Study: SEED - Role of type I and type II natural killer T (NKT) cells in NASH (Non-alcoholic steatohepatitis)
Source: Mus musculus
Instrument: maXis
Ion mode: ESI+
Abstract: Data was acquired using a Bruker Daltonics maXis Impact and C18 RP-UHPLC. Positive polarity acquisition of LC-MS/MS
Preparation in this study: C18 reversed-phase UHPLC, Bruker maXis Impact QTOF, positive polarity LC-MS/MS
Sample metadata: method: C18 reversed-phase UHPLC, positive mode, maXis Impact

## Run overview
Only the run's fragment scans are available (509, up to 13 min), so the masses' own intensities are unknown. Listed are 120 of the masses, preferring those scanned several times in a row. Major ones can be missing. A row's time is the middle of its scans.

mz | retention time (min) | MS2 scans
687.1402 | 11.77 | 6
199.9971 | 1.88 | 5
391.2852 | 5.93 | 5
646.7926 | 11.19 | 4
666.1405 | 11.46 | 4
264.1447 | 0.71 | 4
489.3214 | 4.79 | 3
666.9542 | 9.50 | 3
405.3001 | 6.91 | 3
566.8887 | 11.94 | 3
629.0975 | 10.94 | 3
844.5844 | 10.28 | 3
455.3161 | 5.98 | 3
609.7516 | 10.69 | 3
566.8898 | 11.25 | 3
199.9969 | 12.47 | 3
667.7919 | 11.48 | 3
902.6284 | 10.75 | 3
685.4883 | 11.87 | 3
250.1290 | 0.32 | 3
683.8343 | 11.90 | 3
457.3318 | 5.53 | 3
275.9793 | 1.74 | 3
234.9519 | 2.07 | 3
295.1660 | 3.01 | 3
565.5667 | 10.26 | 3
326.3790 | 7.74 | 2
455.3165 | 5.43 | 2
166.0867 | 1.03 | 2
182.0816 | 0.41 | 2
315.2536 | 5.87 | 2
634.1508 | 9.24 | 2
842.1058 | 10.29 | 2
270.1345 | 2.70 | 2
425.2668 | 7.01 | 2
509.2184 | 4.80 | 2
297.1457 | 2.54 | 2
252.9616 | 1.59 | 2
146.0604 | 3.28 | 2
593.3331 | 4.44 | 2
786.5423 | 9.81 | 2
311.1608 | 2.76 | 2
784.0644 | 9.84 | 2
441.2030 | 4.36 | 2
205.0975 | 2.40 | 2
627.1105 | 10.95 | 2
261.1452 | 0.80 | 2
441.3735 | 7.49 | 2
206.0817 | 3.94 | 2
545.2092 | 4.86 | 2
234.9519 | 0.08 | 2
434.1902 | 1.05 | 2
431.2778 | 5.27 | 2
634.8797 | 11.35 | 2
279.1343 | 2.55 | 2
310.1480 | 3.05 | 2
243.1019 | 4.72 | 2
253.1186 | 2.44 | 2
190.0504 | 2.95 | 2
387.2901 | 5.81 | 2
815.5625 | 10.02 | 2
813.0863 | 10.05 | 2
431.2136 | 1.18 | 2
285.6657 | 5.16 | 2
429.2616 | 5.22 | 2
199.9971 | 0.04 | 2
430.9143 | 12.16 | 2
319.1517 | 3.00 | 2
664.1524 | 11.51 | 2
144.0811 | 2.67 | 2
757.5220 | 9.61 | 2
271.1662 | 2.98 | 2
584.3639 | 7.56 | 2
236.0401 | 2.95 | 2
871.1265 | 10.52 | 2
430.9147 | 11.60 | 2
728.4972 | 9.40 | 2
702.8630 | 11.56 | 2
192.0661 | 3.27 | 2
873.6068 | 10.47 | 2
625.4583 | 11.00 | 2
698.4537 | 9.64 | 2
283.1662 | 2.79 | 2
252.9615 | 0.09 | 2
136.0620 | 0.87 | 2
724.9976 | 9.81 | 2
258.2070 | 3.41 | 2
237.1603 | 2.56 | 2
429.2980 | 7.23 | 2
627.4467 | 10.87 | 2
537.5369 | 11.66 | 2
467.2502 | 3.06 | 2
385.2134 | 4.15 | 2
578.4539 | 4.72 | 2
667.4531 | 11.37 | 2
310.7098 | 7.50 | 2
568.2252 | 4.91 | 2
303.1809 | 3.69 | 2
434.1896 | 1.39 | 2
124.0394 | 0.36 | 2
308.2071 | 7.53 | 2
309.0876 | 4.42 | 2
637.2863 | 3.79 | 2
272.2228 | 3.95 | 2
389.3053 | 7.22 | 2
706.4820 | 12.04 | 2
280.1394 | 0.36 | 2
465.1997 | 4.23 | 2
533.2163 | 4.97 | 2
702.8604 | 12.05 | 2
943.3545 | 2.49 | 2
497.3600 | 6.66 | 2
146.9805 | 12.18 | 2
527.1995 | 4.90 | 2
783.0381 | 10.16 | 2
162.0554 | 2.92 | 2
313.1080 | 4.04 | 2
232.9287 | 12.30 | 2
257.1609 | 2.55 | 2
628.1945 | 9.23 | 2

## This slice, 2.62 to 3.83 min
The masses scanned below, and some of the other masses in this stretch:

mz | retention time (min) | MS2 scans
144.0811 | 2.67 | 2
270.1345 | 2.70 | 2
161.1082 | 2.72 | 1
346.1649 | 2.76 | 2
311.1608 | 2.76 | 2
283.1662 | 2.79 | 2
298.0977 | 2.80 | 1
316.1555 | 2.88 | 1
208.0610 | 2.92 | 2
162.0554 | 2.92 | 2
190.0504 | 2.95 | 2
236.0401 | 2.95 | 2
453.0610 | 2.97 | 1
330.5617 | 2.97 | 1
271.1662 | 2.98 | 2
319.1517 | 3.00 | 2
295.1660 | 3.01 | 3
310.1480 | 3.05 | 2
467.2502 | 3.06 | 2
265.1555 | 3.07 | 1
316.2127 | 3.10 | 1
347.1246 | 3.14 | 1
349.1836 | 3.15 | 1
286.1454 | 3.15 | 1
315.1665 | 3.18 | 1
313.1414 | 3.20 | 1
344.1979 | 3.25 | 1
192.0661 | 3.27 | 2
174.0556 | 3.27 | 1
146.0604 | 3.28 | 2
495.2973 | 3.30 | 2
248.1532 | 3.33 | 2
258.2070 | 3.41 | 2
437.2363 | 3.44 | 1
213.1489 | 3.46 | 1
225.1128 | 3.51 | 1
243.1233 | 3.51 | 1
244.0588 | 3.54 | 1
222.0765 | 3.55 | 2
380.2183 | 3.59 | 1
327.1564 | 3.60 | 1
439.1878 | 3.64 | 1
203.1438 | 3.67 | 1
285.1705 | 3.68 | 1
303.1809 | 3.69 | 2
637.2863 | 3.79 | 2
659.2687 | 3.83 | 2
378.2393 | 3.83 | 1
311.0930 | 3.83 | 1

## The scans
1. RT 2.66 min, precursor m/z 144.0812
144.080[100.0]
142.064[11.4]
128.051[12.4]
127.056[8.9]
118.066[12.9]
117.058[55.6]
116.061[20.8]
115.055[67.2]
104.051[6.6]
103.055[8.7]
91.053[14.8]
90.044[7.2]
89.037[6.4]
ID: Ion formula C10H10N+; adduct and structure open. Possibly formed in the source.
Peak assignments:
- 103.055 C8H7+ (loss of C2H3N)
- 115.055 C9H7+ (loss of CH3N)
- 116.061 C9H8+•
- 117.058 C8H7N+•
- 118.066 C8H8N+ (loss of C2H2)
- 128.051 C9H6N+ (loss of CH4)
- 144.080 C10H10N+ precursor

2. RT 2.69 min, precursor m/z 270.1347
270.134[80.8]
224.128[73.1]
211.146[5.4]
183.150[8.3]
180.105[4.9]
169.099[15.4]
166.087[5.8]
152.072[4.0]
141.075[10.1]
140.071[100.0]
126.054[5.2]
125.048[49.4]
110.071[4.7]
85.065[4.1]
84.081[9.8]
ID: Best ion formula, uncertain: C13H20NO5+.
Peak assignments:
- 84.081 C5H10N+
- 85.065 C5H9O+
- 125.048 C6H7NO2+•
- 126.054 C6H8NO2+
- 140.071 C7H10NO2+
- 152.072 C8H10NO2+
- 166.087 C9H12NO2+
- 224.128 C12H18NO3+ (loss of CH2O2)
- 270.134 C13H20NO5+ precursor

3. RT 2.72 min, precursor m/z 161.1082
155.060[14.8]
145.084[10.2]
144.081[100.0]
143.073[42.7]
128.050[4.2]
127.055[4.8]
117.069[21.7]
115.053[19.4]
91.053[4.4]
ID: [M+H]+ of C10H12N2, probably Tryptamine, NCCc1c[nH]c2ccccc12. Likely class: Indoles and derivatives.
Possible structures for C10H12N2 [M+H]+ (probability):
- Tryptamine, NCCc1c[nH]c2ccccc12, p=83%
- none of these, p=17%
Peak assignments:
- 91.053 C7H7+ (loss of C3H6N2)
- 115.053 C9H7+ (loss of CH6N2)
- 143.073 C10H9N+•
- 144.081 C10H10N+ (loss of NH3)

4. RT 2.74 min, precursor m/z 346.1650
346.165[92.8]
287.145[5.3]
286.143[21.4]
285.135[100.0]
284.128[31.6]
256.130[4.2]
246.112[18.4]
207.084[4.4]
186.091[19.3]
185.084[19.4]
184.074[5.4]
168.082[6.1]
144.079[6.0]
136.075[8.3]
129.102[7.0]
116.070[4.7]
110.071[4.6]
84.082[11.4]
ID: Precursor loses C2H4O2 to 286.143. Small ions: 168.082 C12H10N+.

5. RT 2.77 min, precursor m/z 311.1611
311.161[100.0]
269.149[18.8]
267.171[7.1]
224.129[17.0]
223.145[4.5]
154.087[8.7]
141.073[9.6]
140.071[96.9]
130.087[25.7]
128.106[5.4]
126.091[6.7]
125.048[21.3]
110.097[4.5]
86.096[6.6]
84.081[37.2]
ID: Likely formula C15H22N2O5 ([M+H]+, ion C15H23N2O5+).
Possible structures for C15H22N2O5 [M+H]+ (probability):
- COc1cn(CCCCC(NC(C)=O)C(=O)O)c(C)cc1=O (in silico), p=7%
- CCc1c(O)c(=O)ccn1CCCCC(NC(C)=O)C(=O)O (in silico), p=3%
- none of these, p=90%
Peak assignments:
- 84.081 C5H10N+
- 86.096 C5H12N+
- 110.097 C7H12N+
- 125.048 C6H7NO2+•
- 126.091 C7H12NO+
- 128.106 C7H14NO+
- 130.087 C6H12NO2+
- 140.071 C7H10NO2+
- 154.087 C8H12NO2+
- 223.145 C12H19N2O2+ (loss of C3H4O3)
- 224.129 C12H18NO3+ (loss of C3H5NO2)
- 267.171 C14H23N2O3+ (loss of CO2)
- 269.149 C13H21N2O4+ (loss of C2H2O)
- 311.161 C15H23N2O5+ precursor

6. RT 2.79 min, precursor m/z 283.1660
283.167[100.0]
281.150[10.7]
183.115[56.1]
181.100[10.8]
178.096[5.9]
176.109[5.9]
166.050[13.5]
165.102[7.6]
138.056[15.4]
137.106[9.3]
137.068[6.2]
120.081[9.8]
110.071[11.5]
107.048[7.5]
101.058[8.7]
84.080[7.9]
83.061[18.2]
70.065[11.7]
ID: Small ions: 120.081 C8H10N+, 110.071 C5H8N3+, 84.080 C5H10N+, 83.061 C4H7N2+, 70.065 C4H8N+.

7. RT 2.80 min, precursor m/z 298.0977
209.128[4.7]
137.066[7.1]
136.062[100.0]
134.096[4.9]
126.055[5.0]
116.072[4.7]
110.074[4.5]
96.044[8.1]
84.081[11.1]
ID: [M+H]+ of C11H15N5O3S; a weak lead is 5'-methylthioadenosine, CSCC1OC(n2cnc3c(N)ncnc32)C(O)C1O or something close to it. Likely class: 5'-deoxyribonucleosides.
Possible structures for C11H15N5O3S [M+H]+ (probability):
- 5'-methylthioadenosine, CSCC1OC(n2cnc3c(N)ncnc32)C(O)C1O, p=11%
- CSC1C(O)C(CO)OC1n1cnc2c(N)ncnc21, p=6%
- 2-(6-aminopurin-9-yl)-5-(2-sulfanylethyl)oxolane-3,4-diol, Nc1ncnc2c1ncn2C1OC(CCS)C(O)C1O, p=3%
- none of these, p=80%
Peak assignments:
- 84.081 C5H10N+
- 96.044 C5H6NO+
- 126.055 C6H8NO2+
- 134.096 C9H12N+
- 136.062 C5H6N5+

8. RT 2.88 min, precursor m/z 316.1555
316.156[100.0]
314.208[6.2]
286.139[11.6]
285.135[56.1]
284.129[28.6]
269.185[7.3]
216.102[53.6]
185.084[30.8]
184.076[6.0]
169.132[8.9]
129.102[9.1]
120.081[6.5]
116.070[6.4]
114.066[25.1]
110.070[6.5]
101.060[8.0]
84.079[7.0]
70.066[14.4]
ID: Precursor loses CH4O to 284.129. Tentative formulas, best first: C18H22NO4+ 0.71. Assuming C18H22NO4+: peaks explained: 284.129 C17H18NO3+, 216.102 C13H14NO2+, 184.076 C12H10NO+, 120.081 C8H10N+, 101.060 C5H9O2+.

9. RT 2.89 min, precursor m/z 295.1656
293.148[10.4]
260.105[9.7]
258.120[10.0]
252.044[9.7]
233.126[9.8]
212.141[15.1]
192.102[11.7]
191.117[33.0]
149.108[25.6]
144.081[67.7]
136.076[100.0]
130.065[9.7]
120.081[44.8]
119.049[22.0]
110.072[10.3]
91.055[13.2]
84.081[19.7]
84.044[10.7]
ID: [M+H]+ of C15H22N2O4; a weak lead is H-Tyr-Leu-OH, CC(C)CC(NC(=O)C(N)Cc1ccc(O)cc1)C(=O)O or something close to it.
Peak assignments:
- 84.044 C4H6NO+
- 84.081 C5H10N+
- 91.055 C7H7+
- 119.049 C8H7O+
- 120.081 C8H10N+
- 130.065 C9H8N+
- 136.076 C8H10NO+
- 144.081 C10H10N+
- 149.108 C9H13N2+
- 192.102 C11H14NO2+

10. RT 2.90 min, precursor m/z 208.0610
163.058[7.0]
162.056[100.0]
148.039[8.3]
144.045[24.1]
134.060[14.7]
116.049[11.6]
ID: Likely formula C10H9NO4 ([M+H]+, ion C10H10NO4+). Likely class: Indoles and derivatives.
Possible structures for C10H9NO4 [M+H]+ (probability):
- 2-(7-hydroxy-2-oxo-1,3-dihydroindol-3-yl)acetic acid, O=C(O)CC1C(=O)Nc2c(O)cccc21, p=14%
- 2-(6-hydroxy-2-oxo-1,3-dihydroindol-3-yl)acetic acid, O=C(O)CC1C(=O)Nc2cc(O)ccc21, p=5%
- 2-(5-hydroxy-2-oxo-1,3-dihydroindol-3-yl)acetic acid, O=C(O)CC1C(=O)Nc2ccc(O)cc21 (in silico), p=3%
- none of these, p=78%
Peak assignments:
- 116.049 C8H6N+ (loss of C2H4O4)
- 134.060 C8H8NO+ (loss of C2H2O3)
- 144.045 C9H6NO+ (loss of CH2O2 + H2O)
- 148.039 C8H6NO2+ (loss of C2H4O2)
- 162.056 C9H8NO2+ (loss of CH2O2)

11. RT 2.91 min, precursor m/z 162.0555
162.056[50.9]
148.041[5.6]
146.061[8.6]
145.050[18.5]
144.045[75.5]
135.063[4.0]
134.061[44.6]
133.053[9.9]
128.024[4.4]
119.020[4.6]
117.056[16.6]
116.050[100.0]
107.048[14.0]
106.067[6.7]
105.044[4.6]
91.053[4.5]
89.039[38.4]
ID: Likely formula C9H7NO2 ([M+H]+, ion C9H8NO2+).
Possible structures for C9H7NO2 [M+H]+ (probability):
- 2,8-Quinolinediol, O=c1ccc2cccc(O)c2[nH]1, p=7%
- quinoline-2,6-diol, Oc1ccc2nc(O)ccc2c1, p=4%
- Quinoline-4,8-diol, Oc1ccnc2c(O)cccc12, p=4%
- none of these, p=85%
Peak assignments:
- 89.039 C7H5+ (loss of C2H3NO2)
- 107.048 C7H7O+ (loss of C2HNO)
- 116.050 C8H6N+ (loss of CH2O2)
- 134.061 C8H8NO+ (loss of CO)
- 144.045 C9H6NO+ (loss of H2O)
- 162.056 C9H8NO2+ precursor

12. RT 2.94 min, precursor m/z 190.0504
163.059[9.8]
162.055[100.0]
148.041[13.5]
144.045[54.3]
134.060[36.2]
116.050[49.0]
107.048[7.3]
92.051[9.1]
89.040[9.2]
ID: Comes out with scan 10, and the two masses fit one molecule, C10H9NO4, as [M+H]+ there and [M+H-H2O]+ here. That would make the ion C10H8NO3+.
Peak assignments:
- 89.040 C7H5+
- 116.050 C8H6N+ (loss of C2H2O3)
- 134.060 C8H8NO+ (loss of C2O2)
- 144.045 C9H6NO+ (loss of CH2O2)
- 162.055 C9H8NO2+ (loss of CO)

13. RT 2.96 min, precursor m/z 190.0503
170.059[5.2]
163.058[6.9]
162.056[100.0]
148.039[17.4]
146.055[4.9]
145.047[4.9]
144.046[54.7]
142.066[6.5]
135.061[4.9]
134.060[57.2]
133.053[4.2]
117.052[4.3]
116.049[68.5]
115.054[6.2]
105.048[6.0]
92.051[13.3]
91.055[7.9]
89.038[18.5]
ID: Comes out with scan 10, and the two masses fit one molecule, C10H9NO4, as [M+H]+ there and [M+H-H2O]+ here. From this scan alone: [M+H]+ of C10H7NO3, probably Kynurenic acid, O=C(O)c1cc(=O)c2ccccc2[nH]1. Likely class: Quinolines and derivatives. This scan alone may not settle the call.
Possible structures for C10H7NO3 [M+H]+ (probability):
- Kynurenic acid, O=C(O)c1cc(=O)c2ccccc2[nH]1, p=74%
- 8-hydroxy-2-quinolinecarboxylic acid, O=C(O)c1ccc2cccc(O)c2n1, p=5%
- none of these, p=21%
Peak assignments:
- 89.038 C7H5+
- 91.055 C7H7+ (loss of C3HNO3)
- 115.054 C9H7+ (loss of CHNO3)
- 116.049 C8H6N+ (loss of C2H2O3)
- 134.060 C8H8NO+ (loss of C2O2)
- 148.039 C8H6NO2+ (loss of C2H2O)
- 162.056 C9H8NO2+ (loss of CO)

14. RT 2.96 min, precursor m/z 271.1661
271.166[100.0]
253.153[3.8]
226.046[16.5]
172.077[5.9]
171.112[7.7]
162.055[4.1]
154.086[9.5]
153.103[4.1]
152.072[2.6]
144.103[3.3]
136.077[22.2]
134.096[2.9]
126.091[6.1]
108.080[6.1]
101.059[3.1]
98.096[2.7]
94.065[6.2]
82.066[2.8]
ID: Likely formula C13H22N2O4 ([M+H]+, ion C13H23N2O4+).
Possible structures for C13H22N2O4 [M+H]+ (probability):
- O=C(O)CCCCN=CCC=NCCCCC(=O)O (in silico), p=10%
- none of these, p=90%
Peak assignments:
- 94.065 C6H8N+
- 98.096 C6H12N+
- 101.059 C5H9O2+
- 108.080 C7H10N+
- 126.091 C7H12NO+
- 134.096 C9H12N+
- 136.077 C8H10NO+
- 144.103 C7H14NO2+
- 153.103 C8H13N2O+
- 154.086 C8H12NO2+
- 172.077 C11H10NO+
- 271.166 C13H23N2O4+ precursor

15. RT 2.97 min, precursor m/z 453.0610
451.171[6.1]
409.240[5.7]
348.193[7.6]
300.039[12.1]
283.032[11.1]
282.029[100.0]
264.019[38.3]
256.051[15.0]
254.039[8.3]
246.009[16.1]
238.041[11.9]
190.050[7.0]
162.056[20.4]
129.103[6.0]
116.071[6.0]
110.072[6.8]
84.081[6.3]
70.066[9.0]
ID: Small ions: 129.103 C6H13N2O+, 116.071 C5H10NO2+, 110.072 C5H8N3+, 84.081 C5H10N+.

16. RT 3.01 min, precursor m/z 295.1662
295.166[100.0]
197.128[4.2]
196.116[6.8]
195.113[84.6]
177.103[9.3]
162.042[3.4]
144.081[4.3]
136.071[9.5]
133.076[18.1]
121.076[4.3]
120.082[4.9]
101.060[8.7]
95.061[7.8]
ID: Best ion formula, uncertain: C15H23N2O4+.
Peak assignments:
- 95.061 C5H7N2+
- 101.060 C5H9O2+
- 120.082 C8H10N+
- 121.076 C7H9N2+
- 133.076 C8H9N2+
- 144.081 C10H10N+
- 177.103 C10H13N2O+
- 195.113 C10H15N2O2+
- 197.128 C10H17N2O2+ (loss of C5H6O2)
- 295.166 C15H23N2O4+ precursor

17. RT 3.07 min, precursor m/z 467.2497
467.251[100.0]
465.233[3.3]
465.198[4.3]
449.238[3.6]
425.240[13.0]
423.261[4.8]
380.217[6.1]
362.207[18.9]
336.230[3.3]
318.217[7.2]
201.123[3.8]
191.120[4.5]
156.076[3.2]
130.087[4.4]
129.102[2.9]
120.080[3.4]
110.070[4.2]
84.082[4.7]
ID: Precursor loses H2O to 449.238, C2H2O to 425.240, CO2 to 423.261. Small ions: 130.087 C6H12NO2+.

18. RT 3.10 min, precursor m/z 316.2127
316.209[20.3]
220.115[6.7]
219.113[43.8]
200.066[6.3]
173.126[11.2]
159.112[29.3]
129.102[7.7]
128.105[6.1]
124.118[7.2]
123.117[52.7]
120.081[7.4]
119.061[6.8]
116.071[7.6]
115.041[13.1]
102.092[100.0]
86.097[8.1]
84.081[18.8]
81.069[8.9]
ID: Likely formula C16H29NO5 ([M+H]+, ion C16H30NO5+). This scan alone may not settle the call.
Possible structures for C16H29NO5 [M+H]+ (probability):
- COC(=O)CCC(=O)OCCN1C(C)(C)CC(O)CC1(C)C, p=9%
- CC1(C)CC(OC(=O)CCCC(=O)O)CC(C)(C)N1CCO (in silico), p=3%
- none of these, p=88%
Peak assignments:
- 81.069 C6H9+
- 84.081 C5H10N+
- 86.097 C5H12N+
- 102.092 C5H12NO+
- 115.041 C8H5N+•
- 116.071 C5H10NO2+
- 120.081 C8H10N+
- 123.117 C9H15+
- 316.209 C16H30NO5+ precursor

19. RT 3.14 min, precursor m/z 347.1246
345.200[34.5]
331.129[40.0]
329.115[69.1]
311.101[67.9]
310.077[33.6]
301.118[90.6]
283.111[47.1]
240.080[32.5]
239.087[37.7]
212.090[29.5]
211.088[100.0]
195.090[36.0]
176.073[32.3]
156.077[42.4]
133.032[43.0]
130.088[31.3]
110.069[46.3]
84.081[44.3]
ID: Likely formula C17H18N2O6 ([M+H]+, ion C17H19N2O6+).

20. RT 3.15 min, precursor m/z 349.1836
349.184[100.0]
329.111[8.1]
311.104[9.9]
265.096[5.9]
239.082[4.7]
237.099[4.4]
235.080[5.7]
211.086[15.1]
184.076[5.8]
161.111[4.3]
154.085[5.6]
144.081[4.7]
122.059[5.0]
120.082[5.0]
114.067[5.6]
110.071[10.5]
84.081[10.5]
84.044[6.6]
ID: Small ions: 144.081 C10H10N+, 120.082 C8H10N+, 110.071 C5H8N3+, 84.081 C5H10N+, 84.044 C4H6NO+. Tentative formulas, best first: C12H25N6O6+ 0.10.

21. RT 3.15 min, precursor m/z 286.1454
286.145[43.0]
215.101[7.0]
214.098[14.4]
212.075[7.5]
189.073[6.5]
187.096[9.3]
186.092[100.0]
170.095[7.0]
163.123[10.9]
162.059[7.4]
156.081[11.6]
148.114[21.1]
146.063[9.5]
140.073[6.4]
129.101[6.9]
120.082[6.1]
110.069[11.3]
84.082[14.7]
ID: Small ions: 156.081 C11H10N+, 120.082 C8H10N+, 84.082 C5H10N+. Tentative formulas, best first: C17H20NO3+ 0.32.

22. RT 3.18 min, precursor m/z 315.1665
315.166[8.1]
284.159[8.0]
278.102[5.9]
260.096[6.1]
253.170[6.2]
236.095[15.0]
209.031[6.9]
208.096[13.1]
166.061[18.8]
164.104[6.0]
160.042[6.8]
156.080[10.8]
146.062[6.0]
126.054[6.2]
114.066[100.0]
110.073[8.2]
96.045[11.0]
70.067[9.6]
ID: Small ions: 166.061 C7H8N3O2+, 114.066 C4H8N3O+, 96.045 C5H6NO+.

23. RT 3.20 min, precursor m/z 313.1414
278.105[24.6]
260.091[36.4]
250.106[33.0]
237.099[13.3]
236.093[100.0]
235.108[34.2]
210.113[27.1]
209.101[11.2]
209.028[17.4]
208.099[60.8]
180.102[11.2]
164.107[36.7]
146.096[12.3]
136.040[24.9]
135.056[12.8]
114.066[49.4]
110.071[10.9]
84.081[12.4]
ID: Likely formula C14H20N2O6 ([M+H]+, ion C14H21N2O6+).
Peak assignments:
- 84.081 C5H10N+
- 135.056 C7H7N2O+
- 136.040 C7H6NO2+
- 146.096 C10H12N+
- 164.107 C10H14NO+
- 180.102 C10H14NO2+
- 210.113 C11H16NO3+
- 235.108 C12H15N2O3+ (loss of C2H6O3)
- 236.093 C12H14NO4+ (loss of C2H7NO2)
- 237.099 C12H15NO4+•

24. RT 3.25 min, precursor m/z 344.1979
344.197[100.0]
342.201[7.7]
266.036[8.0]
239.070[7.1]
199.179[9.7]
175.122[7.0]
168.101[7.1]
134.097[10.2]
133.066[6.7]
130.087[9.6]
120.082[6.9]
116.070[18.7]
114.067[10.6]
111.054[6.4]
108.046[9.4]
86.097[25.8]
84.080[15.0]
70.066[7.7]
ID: Best ion formula, uncertain: C19H26N3O3+. Another ion of the same compound would help confirm this.

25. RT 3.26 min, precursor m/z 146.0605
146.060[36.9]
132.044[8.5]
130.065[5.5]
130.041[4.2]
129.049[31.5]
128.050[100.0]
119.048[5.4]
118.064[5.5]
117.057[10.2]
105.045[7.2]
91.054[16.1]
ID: Ion formula C9H8NO+; adduct and structure open. Possibly formed in the source.
Peak assignments:
- 91.054 C7H7+ (loss of C2HNO)
- 117.057 C8H7N+•
- 118.064 C8H8N+ (loss of CO)
- 119.048 C8H7O+ (loss of HCN)
- 128.050 C9H6N+ (loss of H2O)
- 132.044 C8H6NO+ (loss of CH2)
- 146.060 C9H8NO+ precursor

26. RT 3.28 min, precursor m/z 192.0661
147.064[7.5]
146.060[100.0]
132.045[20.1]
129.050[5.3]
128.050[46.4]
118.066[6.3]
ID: Neutral formula C10H9NO3 ([M+H]+); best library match (2-oxo-2,3-dihydro-1H-indol-3-yl)acetic acid, SMILES C(C(=O)O)C1C(=O)Nc2ccccc21. Ambiguous: 2-oxo-1,2,3,4-tetrahydroquinoline-4-carboxylic acid (O=C1CC(C(=O)O)c2ccccc2N1) fits too.
Peak assignments:
- 118.066 C8H8N+ (loss of C2H2O3)
- 128.050 C9H6N+ (loss of CH2O2 + H2O)
- 132.045 C8H6NO+ (loss of C2H4O2)
- 146.060 C9H8NO+ (loss of CH2O2)

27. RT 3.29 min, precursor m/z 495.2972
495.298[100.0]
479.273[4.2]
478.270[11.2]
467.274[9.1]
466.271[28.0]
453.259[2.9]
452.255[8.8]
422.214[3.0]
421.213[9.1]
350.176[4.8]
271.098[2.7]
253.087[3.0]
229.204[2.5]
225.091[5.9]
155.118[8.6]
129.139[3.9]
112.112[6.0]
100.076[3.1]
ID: Likely formula C28H38N4O4 ([M+H]+, ion C28H39N4O4+).
Possible structures for C28H38N4O4 [M+H]+ (probability):
- O=C1CC2NCCCNCCCCN(CCCN1)C(=O)CCc1ccc(O)c(c1)Oc1ccc2cc1 (in silico), p=17%
- none of these, p=83%
Peak assignments:
- 100.076 C5H10NO+
- 112.112 C7H14N+
- 129.139 C7H17N2+
- 155.118 C8H15N2O+
- 225.091 C15H13O2+
- 229.204 C11H25N4O+
- 253.087 C16H13O3+
- 271.098 C17H11N4+
- 350.176 C22H24NO3+
- 421.213 C25H29N2O4+ (loss of C3H10N2)
- 452.255 C26H34N3O4+ (loss of C2H5N)
- 466.271 C27H36N3O4+ (loss of CH3N)
- 478.270 C28H36N3O4+ (loss of NH3)
- 495.298 C28H39N4O4+ precursor

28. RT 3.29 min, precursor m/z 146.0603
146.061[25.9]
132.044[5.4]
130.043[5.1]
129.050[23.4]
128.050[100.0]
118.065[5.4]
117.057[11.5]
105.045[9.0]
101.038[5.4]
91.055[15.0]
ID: Ion formula C9H8NO+; adduct and structure open. Likely class: Isoquinolines and derivatives. Possibly formed in the source.
Peak assignments:
- 91.055 C7H7+ (loss of C2HNO)
- 101.038 C8H5+ (loss of CH3NO)
- 117.057 C8H7N+•
- 118.065 C8H8N+ (loss of CO)
- 128.050 C9H6N+ (loss of H2O)
- 132.044 C8H6NO+ (loss of CH2)
- 146.061 C9H8NO+ precursor

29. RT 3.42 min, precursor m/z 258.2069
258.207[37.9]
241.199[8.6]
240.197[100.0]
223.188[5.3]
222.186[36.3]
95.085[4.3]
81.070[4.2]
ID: Likely formula C14H27NO3 ([M+H]+, ion C14H28NO3+).
Possible structures for C14H27NO3 [M+H]+ (probability):
- CC1NC(CCCCCCCC(=O)O)CCC1O, p=21%
- none of these, p=79%
Peak assignments:
- 81.070 C6H9+
- 95.085 C7H11+
- 222.186 C14H24NO+ (loss of 2 H2O)
- 240.197 C14H26NO2+ (loss of H2O)
- 258.207 C14H28NO3+ precursor

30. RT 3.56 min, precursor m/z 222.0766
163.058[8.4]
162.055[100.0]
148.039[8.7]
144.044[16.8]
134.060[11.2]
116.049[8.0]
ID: Likely formula C11H11NO4 ([M+H]+, ion C11H12NO4+).
Possible structures for C11H11NO4 [M+H]+ (probability):
- Methyl 5-hydroxyoxindole-3-acetate, COC(=O)CC1C(=O)Nc2ccc(O)cc21, p=11%
- 3,5-dihydroxy-3-(2-oxopropyl)-1H-indol-2-one, CC(=O)CC1(O)C(=O)Nc2ccc(O)cc21, p=5%
- none of these, p=84%
Peak assignments:
- 116.049 C8H6N+
- 134.060 C8H8NO+ (loss of C3H4O3)
- 144.044 C9H6NO+ (loss of C2H6O3)
- 148.039 C8H6NO2+ (loss of C3H6O2)
- 162.055 C9H8NO2+ (loss of C2H4O2)

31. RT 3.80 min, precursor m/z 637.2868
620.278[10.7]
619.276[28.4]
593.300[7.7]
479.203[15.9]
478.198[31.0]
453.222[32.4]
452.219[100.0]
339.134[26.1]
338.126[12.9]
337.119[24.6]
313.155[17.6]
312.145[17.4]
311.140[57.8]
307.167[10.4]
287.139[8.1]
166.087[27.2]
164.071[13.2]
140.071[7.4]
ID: Likely formula C33H40N4O9 ([M+H]+, ion C33H41N4O9+).
Possible structures for C33H40N4O9 [M+H]+ (probability):
- CC1=C(CCC(=O)O)C(=Cc2[nH]c(CC3NC(=O)C(C(O)CO)=C3C)c(C)c2CCC(=O)O)N=C1C=C1NC(=O)C(C)=C1CCO (in silico), p=6%
- Cc1c(C=O)[nH]c(Cc2[nH]c3c(c2C)C(=O)C(C(=O)O)C3c2[nH]c(CC3NC(=O)C(CO)C3C)c(C)c2CCC(=O)O)c1CCO (in silico), p=4%
- none of these, p=90%
Peak assignments:
- 140.071 C7H10NO2+
- 164.071 C9H10NO2+
- 166.087 C9H12NO2+
- 287.139 C16H19N2O3+
- 307.167 C16H23N2O4+
- 311.140 C18H19N2O3+
- 313.155 C18H21N2O3+
- 337.119 C19H17N2O4+
- 338.126 C19H18N2O4+•
- 339.134 C19H19N2O4+
- 452.219 C25H30N3O5+
- 478.198 C26H28N3O6+
- 479.203 C23H31N2O9+
- 593.300 C32H41N4O7+ (loss of CO2)
- 619.276 C33H39N4O8+ (loss of H2O)

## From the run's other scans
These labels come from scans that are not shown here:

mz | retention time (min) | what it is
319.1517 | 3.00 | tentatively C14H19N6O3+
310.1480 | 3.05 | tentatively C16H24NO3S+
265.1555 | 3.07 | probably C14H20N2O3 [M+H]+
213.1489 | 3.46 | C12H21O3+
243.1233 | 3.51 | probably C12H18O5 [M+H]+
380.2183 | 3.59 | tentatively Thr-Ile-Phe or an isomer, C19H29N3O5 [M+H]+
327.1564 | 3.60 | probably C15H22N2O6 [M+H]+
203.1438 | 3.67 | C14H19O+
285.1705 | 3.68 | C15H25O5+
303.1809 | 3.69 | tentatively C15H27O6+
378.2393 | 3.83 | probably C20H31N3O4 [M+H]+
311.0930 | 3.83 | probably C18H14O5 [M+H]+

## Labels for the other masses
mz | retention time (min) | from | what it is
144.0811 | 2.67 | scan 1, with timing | probably [M+H-NH3]+ of the molecule that gives 161.1082 (likely Tryptamine)
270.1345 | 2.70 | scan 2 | tentatively C13H20NO5+
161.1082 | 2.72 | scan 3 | likely Tryptamine, C10H12N2 [M+H]+
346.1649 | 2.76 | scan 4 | not assigned
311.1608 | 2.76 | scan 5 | probably C15H22N2O5 [M+H]+
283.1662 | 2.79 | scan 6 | not assigned
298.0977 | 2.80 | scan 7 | tentatively 5'-methylthioadenosine or an isomer, C11H15N5O3S [M+H]+
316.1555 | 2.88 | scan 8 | not assigned
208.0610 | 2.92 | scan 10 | probably C10H9NO4 [M+H]+
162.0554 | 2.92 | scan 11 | probably C9H7NO2 [M+H]+
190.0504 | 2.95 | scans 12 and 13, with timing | likely Kynurenic acid, C10H7NO3 [M+H]+, though it may just be [M+H-H2O]+ of the molecule that gives 208.0610 (C10H9NO4)
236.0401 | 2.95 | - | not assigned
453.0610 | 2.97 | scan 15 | not assigned
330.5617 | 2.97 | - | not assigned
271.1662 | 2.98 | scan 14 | probably C13H22N2O4 [M+H]+
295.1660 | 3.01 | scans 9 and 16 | tentatively H-Tyr-Leu-OH or an isomer, C15H22N2O4 [M+H]+
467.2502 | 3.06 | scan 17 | not assigned
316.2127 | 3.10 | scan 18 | probably C16H29NO5 [M+H]+
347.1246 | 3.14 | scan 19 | probably C17H18N2O6 [M+H]+
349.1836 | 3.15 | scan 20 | not assigned
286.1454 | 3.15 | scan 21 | not assigned
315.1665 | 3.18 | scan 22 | not assigned
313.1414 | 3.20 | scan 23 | probably C14H20N2O6 [M+H]+
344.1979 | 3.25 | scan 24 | tentatively C19H26N3O3+
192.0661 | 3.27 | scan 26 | putatively (2-oxo-2,3-dihydro-1H-indol-3-yl)acetic acid or an isomer, C10H9NO3 [M+H]+
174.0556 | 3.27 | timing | probably [M+H-H2O]+ of the molecule that gives 192.0661 (putatively (2-oxo-2,3-dihydro-1H-indol-3-yl)acetic acid or an isomer)
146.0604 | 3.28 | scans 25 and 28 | C9H8NO+
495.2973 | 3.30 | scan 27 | probably C28H38N4O4 [M+H]+
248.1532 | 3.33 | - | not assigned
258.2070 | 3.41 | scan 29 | probably C14H27NO3 [M+H]+
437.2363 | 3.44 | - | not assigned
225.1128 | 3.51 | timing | probably [M+H-H2O]+ of the molecule that gives 243.1233 (C12H18O5)
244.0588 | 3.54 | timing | probably [M+Na]+ of the molecule that gives 222.0765 (C11H11NO4)
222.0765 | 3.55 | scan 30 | probably C11H11NO4 [M+H]+
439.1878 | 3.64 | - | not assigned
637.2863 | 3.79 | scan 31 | probably C33H40N4O9 [M+H]+
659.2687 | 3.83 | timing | probably [M+Na]+ of the molecule that gives 637.2863 (C33H40N4O9)

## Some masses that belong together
- At 2.72 min, 2 masses probably come from one molecule, likely Tryptamine (C10H12N2): 161.1082 [M+H]+ and 144.0811 [M+H-NH3]+.
- At 3.27 min, 2 masses probably come from one molecule, putatively (2-oxo-2,3-dihydro-1H-indol-3-yl)acetic acid or an isomer (C10H9NO3): 192.0661 [M+H]+ and 174.0556 [M+H-H2O]+.
- At 3.51 min, 2 masses probably come from one molecule, C12H18O5: 243.1233 [M+H]+ and 225.1128 [M+H-H2O]+.
- At 3.55 min, 2 masses probably come from one molecule, C11H11NO4: 222.0765 [M+H]+ and 244.0588 [M+Na]+.
- At 3.79 min, 2 masses probably come from one molecule, C33H40N4O9: 637.2863 [M+H]+ and 659.2687 [M+Na]+.